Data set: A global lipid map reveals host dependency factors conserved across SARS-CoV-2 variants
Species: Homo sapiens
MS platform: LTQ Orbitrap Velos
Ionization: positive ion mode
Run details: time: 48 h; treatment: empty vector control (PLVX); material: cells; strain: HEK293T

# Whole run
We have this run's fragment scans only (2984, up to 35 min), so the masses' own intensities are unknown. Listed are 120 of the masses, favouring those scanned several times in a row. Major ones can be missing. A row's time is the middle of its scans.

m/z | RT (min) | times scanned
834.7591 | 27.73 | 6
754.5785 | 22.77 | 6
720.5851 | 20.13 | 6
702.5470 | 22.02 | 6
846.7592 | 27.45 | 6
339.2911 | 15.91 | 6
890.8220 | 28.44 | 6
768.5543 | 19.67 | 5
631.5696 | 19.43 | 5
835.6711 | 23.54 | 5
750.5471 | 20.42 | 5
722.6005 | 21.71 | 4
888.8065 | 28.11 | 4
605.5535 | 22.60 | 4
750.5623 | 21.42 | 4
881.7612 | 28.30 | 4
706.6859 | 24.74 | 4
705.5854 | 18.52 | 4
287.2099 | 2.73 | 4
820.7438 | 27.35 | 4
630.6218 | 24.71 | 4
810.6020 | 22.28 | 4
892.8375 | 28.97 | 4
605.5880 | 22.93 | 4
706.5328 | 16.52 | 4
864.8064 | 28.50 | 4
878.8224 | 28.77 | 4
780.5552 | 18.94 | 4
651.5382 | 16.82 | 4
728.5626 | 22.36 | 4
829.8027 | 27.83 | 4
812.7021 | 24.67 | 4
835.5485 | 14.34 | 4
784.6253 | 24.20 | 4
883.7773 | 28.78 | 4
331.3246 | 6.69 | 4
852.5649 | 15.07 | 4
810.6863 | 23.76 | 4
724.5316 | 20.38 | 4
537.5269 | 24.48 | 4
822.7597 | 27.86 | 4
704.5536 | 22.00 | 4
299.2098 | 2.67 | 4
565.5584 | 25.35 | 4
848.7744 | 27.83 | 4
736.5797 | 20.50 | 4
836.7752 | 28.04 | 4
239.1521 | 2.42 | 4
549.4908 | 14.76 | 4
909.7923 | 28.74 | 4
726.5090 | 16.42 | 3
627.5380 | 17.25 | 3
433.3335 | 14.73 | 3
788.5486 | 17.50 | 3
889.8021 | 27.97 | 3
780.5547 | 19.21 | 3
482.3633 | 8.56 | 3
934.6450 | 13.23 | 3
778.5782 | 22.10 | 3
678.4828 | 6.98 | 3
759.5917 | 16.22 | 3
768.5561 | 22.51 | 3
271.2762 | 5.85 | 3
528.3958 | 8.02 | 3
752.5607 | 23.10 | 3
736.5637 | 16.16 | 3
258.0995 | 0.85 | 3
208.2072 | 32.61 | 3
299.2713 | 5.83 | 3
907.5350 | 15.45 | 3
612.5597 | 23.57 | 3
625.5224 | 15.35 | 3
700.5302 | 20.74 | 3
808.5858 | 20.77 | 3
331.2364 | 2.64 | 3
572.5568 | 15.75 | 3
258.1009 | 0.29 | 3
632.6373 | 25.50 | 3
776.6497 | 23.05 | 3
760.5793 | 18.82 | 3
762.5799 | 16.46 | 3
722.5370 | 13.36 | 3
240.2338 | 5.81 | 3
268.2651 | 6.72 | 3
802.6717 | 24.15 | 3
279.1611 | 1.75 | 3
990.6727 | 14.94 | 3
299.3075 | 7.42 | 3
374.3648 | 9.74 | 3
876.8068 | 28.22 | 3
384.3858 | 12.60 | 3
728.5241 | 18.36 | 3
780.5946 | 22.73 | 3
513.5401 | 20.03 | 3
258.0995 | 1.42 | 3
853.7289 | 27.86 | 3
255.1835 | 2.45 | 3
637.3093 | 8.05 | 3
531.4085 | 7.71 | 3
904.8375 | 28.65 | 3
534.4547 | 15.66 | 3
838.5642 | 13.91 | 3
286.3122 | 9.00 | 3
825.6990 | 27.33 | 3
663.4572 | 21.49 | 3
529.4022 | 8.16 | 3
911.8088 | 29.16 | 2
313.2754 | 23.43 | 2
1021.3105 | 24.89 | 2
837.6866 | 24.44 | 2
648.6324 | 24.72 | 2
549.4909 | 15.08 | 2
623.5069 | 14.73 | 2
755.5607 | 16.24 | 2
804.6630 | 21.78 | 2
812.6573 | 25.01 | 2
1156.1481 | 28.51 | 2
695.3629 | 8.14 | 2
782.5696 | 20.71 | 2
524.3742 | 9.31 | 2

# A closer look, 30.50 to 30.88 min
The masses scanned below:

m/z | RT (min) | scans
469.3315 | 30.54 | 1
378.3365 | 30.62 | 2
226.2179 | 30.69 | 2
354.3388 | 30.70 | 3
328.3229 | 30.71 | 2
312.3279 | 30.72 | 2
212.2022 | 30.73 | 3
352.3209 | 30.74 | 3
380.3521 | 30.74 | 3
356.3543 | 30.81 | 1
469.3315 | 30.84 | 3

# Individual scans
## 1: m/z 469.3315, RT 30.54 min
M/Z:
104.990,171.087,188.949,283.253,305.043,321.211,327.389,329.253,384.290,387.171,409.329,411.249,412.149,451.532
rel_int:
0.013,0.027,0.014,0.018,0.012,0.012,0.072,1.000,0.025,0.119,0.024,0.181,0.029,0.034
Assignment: Tentative composition C28H46NaO4+. This scan alone may not settle the call. Some main peaks are unassigned, so the spectrum may be mixed.

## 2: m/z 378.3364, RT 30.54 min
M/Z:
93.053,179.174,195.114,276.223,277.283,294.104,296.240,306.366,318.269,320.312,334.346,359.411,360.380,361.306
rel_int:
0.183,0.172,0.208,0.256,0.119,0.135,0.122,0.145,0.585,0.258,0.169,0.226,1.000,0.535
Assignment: Tentative composition C22H45NNaO2+. Another ion of the same compound would help confirm this. Some main peaks are unassigned, so the spectrum may be mixed.

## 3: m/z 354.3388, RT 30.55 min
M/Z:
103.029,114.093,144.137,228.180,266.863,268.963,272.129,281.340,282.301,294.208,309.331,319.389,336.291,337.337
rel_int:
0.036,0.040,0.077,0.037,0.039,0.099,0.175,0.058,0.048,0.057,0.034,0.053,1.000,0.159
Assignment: Ion formula C22H44NO2+; adduct and structure open. This scan alone may not settle the call. Some main peaks are unassigned, so the spectrum may be mixed.

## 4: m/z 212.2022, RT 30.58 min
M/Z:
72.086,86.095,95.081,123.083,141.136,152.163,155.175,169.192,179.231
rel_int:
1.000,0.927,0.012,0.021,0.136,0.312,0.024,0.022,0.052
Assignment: Tentative composition C13H26NO+. This scan alone may not settle the call. Some main peaks are unassigned, so the spectrum may be mixed.

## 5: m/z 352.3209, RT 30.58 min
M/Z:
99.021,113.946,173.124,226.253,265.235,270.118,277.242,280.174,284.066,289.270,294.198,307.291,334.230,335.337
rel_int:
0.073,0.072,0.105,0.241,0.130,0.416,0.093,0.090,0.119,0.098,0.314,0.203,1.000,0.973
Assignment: Tentative composition C20H43NNaO2+. Another ion of the same compound would help confirm this. Some main peaks are unassigned, so the spectrum may be mixed.

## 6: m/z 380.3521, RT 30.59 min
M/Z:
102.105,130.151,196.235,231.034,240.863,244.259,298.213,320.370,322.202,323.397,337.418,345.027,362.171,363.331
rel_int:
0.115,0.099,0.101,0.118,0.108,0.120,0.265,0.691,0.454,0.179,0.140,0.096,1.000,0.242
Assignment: Tentative composition C22H47NNaO2+. Another ion of the same compound would help confirm this.

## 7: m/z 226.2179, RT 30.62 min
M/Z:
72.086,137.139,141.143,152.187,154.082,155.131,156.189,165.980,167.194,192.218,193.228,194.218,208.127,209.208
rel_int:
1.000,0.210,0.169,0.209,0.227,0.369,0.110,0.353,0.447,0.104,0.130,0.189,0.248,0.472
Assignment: Tentative composition C14H28NO+. This scan alone may not settle the call. Some main peaks are unassigned, so the spectrum may be mixed.

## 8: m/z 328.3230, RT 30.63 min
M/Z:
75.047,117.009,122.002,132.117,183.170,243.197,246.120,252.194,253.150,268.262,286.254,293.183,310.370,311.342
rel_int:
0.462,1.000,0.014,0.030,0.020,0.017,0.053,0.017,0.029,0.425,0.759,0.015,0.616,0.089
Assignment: Ion formula C20H42NO2+; adduct and structure open. Some main peaks are unassigned, so the spectrum may be mixed.

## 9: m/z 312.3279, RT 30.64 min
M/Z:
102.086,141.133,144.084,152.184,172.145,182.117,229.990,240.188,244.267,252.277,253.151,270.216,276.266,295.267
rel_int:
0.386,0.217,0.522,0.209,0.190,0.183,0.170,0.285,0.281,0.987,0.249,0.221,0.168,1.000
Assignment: Tentative composition C20H42NO+. This scan alone may not settle the call. Some main peaks are unassigned, so the spectrum may be mixed.

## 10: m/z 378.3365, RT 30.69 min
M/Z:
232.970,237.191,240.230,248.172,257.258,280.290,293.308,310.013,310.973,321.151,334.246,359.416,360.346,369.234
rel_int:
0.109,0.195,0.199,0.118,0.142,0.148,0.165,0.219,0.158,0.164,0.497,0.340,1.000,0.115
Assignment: Ion formula C22H45NNaO2+; adduct and structure open. Another ion of the same compound would help confirm this. Some main peaks are unassigned, so the spectrum may be mixed.

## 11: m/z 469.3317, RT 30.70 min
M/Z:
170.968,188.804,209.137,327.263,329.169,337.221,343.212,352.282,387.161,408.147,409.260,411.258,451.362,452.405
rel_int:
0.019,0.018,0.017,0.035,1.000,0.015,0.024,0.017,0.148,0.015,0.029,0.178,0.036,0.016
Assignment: Tentative composition C28H46NaO4+. This scan alone may not settle the call.

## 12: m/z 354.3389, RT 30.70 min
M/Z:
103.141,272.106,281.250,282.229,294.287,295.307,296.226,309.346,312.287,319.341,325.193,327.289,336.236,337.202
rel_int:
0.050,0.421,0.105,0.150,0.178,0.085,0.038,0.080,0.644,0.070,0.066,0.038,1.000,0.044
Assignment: Tentative composition C22H44NO2+. Some main peaks are unassigned, so the spectrum may be mixed.

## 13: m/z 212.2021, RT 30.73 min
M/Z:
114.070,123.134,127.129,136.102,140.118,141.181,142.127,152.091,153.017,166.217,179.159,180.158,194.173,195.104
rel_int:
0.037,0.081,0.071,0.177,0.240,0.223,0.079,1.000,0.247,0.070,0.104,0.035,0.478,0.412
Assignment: Tentative composition C13H26NO+. Some main peaks are unassigned, so the spectrum may be mixed.

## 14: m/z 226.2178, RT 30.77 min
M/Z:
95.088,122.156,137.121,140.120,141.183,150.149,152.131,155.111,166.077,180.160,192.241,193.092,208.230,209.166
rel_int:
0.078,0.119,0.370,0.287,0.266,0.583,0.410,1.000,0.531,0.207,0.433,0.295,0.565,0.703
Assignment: Tentative composition C14H28NO+. This scan alone may not settle the call. Some main peaks are unassigned, so the spectrum may be mixed.

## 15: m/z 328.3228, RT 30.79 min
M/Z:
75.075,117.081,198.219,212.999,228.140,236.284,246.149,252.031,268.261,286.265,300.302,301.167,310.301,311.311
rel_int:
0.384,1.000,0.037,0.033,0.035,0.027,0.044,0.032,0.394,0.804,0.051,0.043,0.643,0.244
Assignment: Tentative composition C20H42NO2+. Some main peaks are unassigned, so the spectrum may be mixed.

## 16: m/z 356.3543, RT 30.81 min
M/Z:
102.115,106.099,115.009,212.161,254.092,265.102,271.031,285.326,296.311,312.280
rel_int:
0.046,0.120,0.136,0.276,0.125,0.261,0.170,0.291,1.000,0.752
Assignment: Ion formula C22H46NO2+; adduct and structure open. Some main peaks are unassigned, so the spectrum may be mixed.

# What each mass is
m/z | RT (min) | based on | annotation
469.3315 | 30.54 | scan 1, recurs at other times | tentatively C28H46NaO4+ (the spectrum may be mixed) (perhaps background, or a peak's tail)
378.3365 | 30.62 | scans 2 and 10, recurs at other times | tentatively C22H45NNaO2+ (the spectrum may be mixed) (perhaps background, or a peak's tail)
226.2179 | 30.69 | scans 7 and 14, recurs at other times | tentatively C14H28NO+ (the spectrum may be mixed) (perhaps background, or a peak's tail)
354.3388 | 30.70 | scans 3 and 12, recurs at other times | probably C22H44NO2+ (the spectrum may be mixed) (perhaps background, or a peak's tail)
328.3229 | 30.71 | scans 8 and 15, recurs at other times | probably C20H42NO2+ (the spectrum may be mixed) (perhaps background, or a peak's tail)
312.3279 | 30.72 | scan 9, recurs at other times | tentatively C20H42NO+ (the spectrum may be mixed) (perhaps background, or a peak's tail)
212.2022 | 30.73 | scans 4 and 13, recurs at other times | tentatively C13H26NO+ (the spectrum may be mixed) (perhaps background, or a peak's tail)
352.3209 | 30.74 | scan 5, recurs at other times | tentatively C20H43NNaO2+ (the spectrum may be mixed) (perhaps background, or a peak's tail)
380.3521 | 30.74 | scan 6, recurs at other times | tentatively C22H47NNaO2+ (perhaps background, or a peak's tail)
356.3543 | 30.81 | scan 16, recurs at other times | probably C22H46NO2+ (the spectrum may be mixed) (perhaps background, or a peak's tail)
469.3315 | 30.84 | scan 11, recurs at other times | tentatively C28H46NaO4+ (perhaps background, or a peak's tail)